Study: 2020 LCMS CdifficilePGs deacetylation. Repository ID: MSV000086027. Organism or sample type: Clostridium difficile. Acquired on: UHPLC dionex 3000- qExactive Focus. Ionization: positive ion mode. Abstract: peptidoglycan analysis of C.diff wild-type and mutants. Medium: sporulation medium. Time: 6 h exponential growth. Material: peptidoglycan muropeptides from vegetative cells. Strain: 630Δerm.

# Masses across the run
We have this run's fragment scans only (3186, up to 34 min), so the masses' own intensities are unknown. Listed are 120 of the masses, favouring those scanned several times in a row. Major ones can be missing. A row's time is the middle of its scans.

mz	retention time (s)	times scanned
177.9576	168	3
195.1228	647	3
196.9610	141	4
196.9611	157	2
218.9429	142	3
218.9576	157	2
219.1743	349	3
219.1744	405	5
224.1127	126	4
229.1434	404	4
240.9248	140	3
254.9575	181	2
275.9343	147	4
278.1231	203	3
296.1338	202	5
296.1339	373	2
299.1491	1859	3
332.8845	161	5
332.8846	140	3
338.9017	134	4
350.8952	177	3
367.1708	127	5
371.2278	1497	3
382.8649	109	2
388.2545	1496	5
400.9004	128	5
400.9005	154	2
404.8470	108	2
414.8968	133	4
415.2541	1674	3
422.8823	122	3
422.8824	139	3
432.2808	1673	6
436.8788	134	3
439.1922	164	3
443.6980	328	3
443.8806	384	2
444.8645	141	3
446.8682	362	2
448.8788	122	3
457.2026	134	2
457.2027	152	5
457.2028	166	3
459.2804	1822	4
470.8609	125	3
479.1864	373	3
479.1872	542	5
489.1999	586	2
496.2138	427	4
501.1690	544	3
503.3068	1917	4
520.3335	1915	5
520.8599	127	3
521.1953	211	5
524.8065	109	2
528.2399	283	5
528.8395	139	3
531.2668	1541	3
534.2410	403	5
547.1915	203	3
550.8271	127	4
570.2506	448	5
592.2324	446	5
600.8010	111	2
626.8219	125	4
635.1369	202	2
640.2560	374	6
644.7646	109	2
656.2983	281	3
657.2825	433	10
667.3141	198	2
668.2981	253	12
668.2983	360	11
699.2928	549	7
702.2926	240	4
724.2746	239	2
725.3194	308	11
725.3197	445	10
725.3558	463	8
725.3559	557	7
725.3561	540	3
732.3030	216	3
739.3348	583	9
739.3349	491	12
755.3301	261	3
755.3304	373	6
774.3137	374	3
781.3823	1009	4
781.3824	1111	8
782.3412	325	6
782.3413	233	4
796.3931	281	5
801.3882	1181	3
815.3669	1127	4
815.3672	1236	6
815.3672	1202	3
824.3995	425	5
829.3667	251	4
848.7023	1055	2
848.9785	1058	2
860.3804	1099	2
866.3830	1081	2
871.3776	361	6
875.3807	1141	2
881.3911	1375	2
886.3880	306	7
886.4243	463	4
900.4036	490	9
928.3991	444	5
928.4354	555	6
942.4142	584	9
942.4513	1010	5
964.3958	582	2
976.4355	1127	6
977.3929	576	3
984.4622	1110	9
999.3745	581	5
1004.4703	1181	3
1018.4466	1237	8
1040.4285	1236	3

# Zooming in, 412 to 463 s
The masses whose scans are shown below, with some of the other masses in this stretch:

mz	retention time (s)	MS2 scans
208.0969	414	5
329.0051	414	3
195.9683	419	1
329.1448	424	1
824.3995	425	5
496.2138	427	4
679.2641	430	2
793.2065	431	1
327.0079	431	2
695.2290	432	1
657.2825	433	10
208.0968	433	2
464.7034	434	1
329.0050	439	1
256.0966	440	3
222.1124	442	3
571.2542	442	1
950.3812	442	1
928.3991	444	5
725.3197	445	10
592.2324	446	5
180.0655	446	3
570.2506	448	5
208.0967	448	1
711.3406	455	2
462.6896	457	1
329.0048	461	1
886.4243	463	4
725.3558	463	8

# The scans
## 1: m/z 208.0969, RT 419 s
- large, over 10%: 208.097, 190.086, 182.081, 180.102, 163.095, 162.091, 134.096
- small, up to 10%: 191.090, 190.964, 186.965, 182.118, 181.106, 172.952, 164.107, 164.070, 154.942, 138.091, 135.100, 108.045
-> The ion is C11H14NO3+.
Peak formulas, by exact mass: 134.096 = C9H12N+ loss of C2H2O3 | 162.091 = C10H12NO+ loss of CH2O2 | 164.070 = C9H10NO2+ loss of C2H4O | 164.107 = C10H14NO+ loss of CO2 | 180.102 = C10H14NO2+ loss of CO | 182.081 = C9H12NO3+ loss of C2H2 | 190.086 = C11H12NO2+ loss of H2O | 208.097 = C11H14NO3+ (precursor)

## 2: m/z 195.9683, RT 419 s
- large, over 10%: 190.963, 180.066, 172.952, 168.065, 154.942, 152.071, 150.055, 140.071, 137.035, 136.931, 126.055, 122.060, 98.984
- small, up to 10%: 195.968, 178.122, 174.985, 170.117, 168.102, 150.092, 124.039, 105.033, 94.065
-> No confident match or formula.

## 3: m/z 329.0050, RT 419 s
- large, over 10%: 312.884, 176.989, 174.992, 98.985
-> Likely formula C10H14N2O4S2 ([M+K]+, ion C10H14KN2O4S2+). Likely class: Benzene and substituted derivatives.
Peak formulas, by exact mass: 98.985 = C2H4KO2+ | 176.989 = C6H6KN2S+

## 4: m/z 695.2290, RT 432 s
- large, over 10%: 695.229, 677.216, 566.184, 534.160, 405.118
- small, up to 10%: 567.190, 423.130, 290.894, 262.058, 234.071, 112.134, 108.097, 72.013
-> Precursor loses H2O to 677.216, C5H7NO3 to 566.184.

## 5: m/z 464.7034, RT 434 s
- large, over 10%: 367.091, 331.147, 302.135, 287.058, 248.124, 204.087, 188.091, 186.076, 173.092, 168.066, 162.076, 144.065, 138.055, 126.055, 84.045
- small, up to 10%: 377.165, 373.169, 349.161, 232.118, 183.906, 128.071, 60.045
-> By mass alone: 173.092 C7H13N2O3+, 168.066 C8H10NO3+, 144.065 C6H10NO3+, 138.055 C7H8NO2+, 128.071 C6H10NO2+, 126.055 C6H8NO2+, 84.045 C4H6NO+, 60.045 C2H6NO+.

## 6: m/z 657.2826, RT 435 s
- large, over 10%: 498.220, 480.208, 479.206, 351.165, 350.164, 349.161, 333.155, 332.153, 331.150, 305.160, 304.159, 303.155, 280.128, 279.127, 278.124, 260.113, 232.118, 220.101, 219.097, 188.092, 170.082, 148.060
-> By mass alone: 170.082 C8H12NO3+.

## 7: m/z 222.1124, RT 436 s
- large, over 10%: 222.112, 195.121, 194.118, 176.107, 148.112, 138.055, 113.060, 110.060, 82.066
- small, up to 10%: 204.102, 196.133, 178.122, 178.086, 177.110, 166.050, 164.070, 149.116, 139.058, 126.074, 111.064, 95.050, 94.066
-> Likely formula C12H15NO3 ([M+H]+, ion C12H16NO3+).
Peak formulas, by exact mass: 82.066 = C5H8N+ | 94.066 = C6H8N+ | 95.050 = C6H7O+ | 110.060 = C6H8NO+ | 113.060 = C6H9O2+ | 138.055 = C7H8NO2+ loss of C5H8O | 148.112 = C10H14N+ loss of C2H2O3 | 166.050 = C8H8NO3+ loss of C4H8 | 176.107 = C11H14NO+ loss of CH2O2 | 194.118 = C11H16NO2+ loss of CO | 204.102 = C12H14NO2+ loss of H2O | 222.112 = C12H16NO3+ (precursor)

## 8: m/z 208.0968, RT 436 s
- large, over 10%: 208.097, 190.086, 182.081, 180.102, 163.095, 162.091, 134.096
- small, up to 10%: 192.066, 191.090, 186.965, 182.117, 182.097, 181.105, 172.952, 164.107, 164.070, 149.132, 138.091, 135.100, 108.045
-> Likely formula C11H13NO3 ([M+H]+, ion C11H14NO3+).
Peak formulas, by exact mass: 134.096 = C9H12N+ loss of C2H2O3 | 162.091 = C10H12NO+ loss of CH2O2 | 164.070 = C9H10NO2+ loss of C2H4O | 164.107 = C10H14NO+ loss of CO2 | 180.102 = C10H14NO2+ loss of CO | 182.081 = C9H12NO3+ loss of C2H2 | 190.086 = C11H12NO2+ loss of H2O | 208.097 = C11H14NO3+ (precursor)

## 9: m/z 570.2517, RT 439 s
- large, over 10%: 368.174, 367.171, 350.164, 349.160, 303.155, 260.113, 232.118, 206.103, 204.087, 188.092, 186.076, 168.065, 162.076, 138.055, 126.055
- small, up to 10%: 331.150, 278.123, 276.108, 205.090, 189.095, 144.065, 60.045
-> Formula candidates: C26H40N3O9S+, score 0.15. By mass alone: 144.065 C6H10NO3+, 126.055 C6H8NO2+, 60.045 C2H6NO+.

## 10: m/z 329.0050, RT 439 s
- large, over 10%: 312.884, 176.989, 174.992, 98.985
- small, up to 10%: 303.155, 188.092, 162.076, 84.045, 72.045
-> Likely formula C10H14N2O4S2 ([M+K]+, ion C10H14KN2O4S2+). Likely class: Benzene and substituted derivatives.
Peak formulas, by exact mass: 72.045 = C3H6NO+ | 84.045 = C4H6NO+ | 98.985 = C2H4KO2+ | 162.076 = C6H12NO4+ | 176.989 = C6H6KN2S+

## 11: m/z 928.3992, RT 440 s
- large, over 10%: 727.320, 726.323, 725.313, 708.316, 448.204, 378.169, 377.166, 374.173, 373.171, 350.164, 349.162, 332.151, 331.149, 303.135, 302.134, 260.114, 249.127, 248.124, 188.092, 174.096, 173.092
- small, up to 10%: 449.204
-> Precursor loses C8H13NO5 to 725.313. By mass alone: 173.092 C7H13N2O3+.

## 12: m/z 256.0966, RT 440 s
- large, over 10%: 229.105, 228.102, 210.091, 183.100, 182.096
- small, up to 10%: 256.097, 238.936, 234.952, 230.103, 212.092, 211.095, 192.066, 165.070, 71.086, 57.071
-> Ion formula probably C15H14NO3+.
Peak formulas, by exact mass: 182.096 = C13H12N+ loss of C2H2O3 | 192.066 = C10H10NO3+ loss of C5H4 | 210.091 = C14H12NO+ loss of CH2O2 | 228.102 = C14H14NO2+ loss of CO | 256.097 = C15H14NO3+ (precursor)

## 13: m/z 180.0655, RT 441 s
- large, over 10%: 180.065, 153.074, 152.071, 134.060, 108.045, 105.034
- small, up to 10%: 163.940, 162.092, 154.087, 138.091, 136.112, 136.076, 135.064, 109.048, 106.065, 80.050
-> Likely formula C9H9NO3 ([M+H]+, ion C9H10NO3+).
Peak formulas, by exact mass: 105.034 = C7H5O+ loss of C2H5NO2 | 106.065 = C7H8N+ loss of C2H2O3 | 108.045 = C6H6NO+ loss of C3H4O2 | 134.060 = C8H8NO+ loss of CH2O2 | 136.076 = C8H10NO+ loss of CO2 | 152.071 = C8H10NO2+ loss of CO | 180.065 = C9H10NO3+ (precursor)

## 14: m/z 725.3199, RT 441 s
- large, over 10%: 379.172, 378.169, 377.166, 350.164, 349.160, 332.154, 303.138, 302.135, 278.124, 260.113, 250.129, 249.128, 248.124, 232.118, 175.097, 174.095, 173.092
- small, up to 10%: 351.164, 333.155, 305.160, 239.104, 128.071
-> By mass alone: 173.092 C7H13N2O3+, 128.071 C6H10NO2+.

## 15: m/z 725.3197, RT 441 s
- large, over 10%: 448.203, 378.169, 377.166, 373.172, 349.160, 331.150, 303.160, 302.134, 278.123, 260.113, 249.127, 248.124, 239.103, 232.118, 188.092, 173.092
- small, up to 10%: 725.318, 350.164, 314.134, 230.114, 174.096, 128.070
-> Formula candidates: C35H45N6O11+, score 0.17. By mass alone: 173.092 C7H13N2O3+.

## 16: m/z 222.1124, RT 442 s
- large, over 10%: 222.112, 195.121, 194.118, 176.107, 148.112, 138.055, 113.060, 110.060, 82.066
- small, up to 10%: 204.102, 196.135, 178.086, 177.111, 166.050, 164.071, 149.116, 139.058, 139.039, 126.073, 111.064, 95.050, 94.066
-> Likely formula C12H15NO3 ([M+H]+, ion C12H16NO3+).
Peak formulas, by exact mass: 82.066 = C5H8N+ | 94.066 = C6H8N+ | 110.060 = C6H8NO+ | 113.060 = C6H9O2+ | 138.055 = C7H8NO2+ loss of C5H8O | 148.112 = C10H14N+ loss of C2H2O3 | 166.050 = C8H8NO3+ loss of C4H8 | 176.107 = C11H14NO+ loss of CH2O2 | 194.118 = C11H16NO2+ loss of CO | 204.102 = C12H14NO2+ loss of H2O | 222.112 = C12H16NO3+ (precursor)

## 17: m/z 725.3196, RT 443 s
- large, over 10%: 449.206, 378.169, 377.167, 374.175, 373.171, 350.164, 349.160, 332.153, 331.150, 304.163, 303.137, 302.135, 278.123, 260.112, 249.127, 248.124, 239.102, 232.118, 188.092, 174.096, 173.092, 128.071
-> By mass alone: 173.092 C7H13N2O3+, 128.071 C6H10NO2+.

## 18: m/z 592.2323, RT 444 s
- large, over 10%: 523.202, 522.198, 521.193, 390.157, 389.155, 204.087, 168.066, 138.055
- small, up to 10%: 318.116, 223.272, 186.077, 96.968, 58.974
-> By mass alone: 168.066 C8H10NO3+, 138.055 C7H8NO2+.

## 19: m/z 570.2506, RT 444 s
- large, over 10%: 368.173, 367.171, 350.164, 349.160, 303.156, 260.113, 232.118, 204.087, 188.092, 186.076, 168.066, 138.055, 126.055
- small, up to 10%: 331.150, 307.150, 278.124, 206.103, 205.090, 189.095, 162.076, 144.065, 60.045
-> By mass alone: 168.066 C8H10NO3+, 144.065 C6H10NO3+, 126.055 C6H8NO2+.

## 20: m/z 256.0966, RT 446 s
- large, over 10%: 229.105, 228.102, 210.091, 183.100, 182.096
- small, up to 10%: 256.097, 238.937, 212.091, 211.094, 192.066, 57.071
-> Ion formula probably C15H14NO3+.
Peak formulas, by exact mass: 182.096 = C13H12N+ loss of C2H2O3 | 210.091 = C14H12NO+ loss of CH2O2 | 228.102 = C14H14NO2+ loss of CO | 256.097 = C15H14NO3+ (precursor)

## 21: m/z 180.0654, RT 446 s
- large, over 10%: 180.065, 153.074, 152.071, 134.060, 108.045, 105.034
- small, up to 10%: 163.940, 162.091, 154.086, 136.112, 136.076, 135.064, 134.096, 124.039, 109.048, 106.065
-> Likely formula C9H9NO3 ([M+H]+, ion C9H10NO3+).
Peak formulas, by exact mass: 105.034 = C7H5O+ loss of C2H5NO2 | 106.065 = C7H8N+ loss of C2H2O3 | 108.045 = C6H6NO+ loss of C3H4O2 | 134.060 = C8H8NO+ loss of CH2O2 | 136.076 = C8H10NO+ loss of CO2 | 152.071 = C8H10NO2+ loss of CO | 180.065 = C9H10NO3+ (precursor)

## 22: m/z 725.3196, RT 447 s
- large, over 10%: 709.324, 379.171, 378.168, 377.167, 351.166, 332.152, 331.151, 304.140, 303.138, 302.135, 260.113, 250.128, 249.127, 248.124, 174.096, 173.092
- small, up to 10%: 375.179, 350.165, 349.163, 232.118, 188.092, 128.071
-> By mass alone: 173.092 C7H13N2O3+, 128.071 C6H10NO2+.

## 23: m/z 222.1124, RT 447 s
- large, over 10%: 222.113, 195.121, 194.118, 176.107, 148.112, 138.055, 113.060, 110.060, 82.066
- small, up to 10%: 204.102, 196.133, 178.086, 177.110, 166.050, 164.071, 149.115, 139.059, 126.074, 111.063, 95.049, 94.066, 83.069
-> Likely formula C12H15NO3 ([M+H]+, ion C12H16NO3+).
Peak formulas, by exact mass: 82.066 = C5H8N+ | 94.066 = C6H8N+ | 95.049 = C6H7O+ | 110.060 = C6H8NO+ | 113.060 = C6H9O2+ | 138.055 = C7H8NO2+ loss of C5H8O | 148.112 = C10H14N+ loss of C2H2O3 | 166.050 = C8H8NO3+ loss of C4H8 | 176.107 = C11H14NO+ loss of CH2O2 | 194.118 = C11H16NO2+ loss of CO | 204.102 = C12H14NO2+ loss of H2O | 222.113 = C12H16NO3+ (precursor)

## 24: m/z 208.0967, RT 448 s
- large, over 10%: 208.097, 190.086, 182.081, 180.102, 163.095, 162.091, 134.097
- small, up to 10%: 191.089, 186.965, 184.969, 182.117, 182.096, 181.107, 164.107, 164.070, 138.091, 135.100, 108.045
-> The ion is C11H14NO3+.
Peak formulas, by exact mass: 134.097 = C9H12N+ loss of C2H2O3 | 162.091 = C10H12NO+ loss of CH2O2 | 164.107 = C10H14NO+ loss of CO2 | 180.102 = C10H14NO2+ loss of CO | 182.081 = C9H12NO3+ loss of C2H2 | 190.086 = C11H12NO2+ loss of H2O | 208.097 = C11H14NO3+ (precursor)

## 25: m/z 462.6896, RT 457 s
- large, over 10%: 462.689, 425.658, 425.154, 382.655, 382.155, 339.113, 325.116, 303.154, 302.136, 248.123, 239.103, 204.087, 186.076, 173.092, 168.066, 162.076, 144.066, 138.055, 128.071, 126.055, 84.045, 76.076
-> By mass alone: 173.092 C7H13N2O3+, 144.066 C6H10NO3+, 138.055 C7H8NO2+, 128.071 C6H10NO2+, 126.055 C6H8NO2+, 84.045 C4H6NO+, 76.076 C3H10NO+. Possible markers: 84.045 (glutamate or glutamine fragment).

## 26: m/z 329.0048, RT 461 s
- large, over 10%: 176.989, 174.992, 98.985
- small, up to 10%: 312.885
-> Likely formula C10H14N2O4S2 ([M+K]+, ion C10H14KN2O4S2+). Likely class: Benzene and substituted derivatives.
Peak formulas, by exact mass: 98.985 = C2H4KO2+ | 176.989 = C6H6KN2S+

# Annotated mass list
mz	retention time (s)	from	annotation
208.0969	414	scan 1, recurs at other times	C11H14NO3+ (perhaps background, or a peak's tail)
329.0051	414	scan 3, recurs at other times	probably C10H14N2O4S2 [M+K]+ (perhaps background, or a peak's tail)
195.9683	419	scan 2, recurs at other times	not assigned (perhaps background, or a peak's tail)
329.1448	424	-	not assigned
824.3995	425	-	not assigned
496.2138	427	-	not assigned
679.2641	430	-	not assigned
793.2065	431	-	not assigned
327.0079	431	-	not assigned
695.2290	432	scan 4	not assigned
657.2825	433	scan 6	not assigned
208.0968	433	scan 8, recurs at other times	probably C11H13NO3 [M+H]+ (perhaps background, or a peak's tail)
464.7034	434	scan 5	not assigned
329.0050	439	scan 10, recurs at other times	probably C10H14N2O4S2 [M+K]+ (perhaps background, or a peak's tail)
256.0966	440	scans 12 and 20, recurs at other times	tentatively C15H14NO3+ (perhaps background, or a peak's tail)
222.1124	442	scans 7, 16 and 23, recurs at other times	probably C12H15NO3 [M+H]+ (perhaps background, or a peak's tail)
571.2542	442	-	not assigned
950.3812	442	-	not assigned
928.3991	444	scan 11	not assigned
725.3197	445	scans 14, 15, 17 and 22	not assigned
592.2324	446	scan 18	not assigned
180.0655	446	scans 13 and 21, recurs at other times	probably C9H9NO3 [M+H]+ (perhaps background, or a peak's tail)
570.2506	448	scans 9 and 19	not assigned
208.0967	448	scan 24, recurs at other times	C11H14NO3+ (perhaps background, or a peak's tail)
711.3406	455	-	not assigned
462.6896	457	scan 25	not assigned
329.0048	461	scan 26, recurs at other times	probably C10H14N2O4S2 [M+K]+ (perhaps background, or a peak's tail)
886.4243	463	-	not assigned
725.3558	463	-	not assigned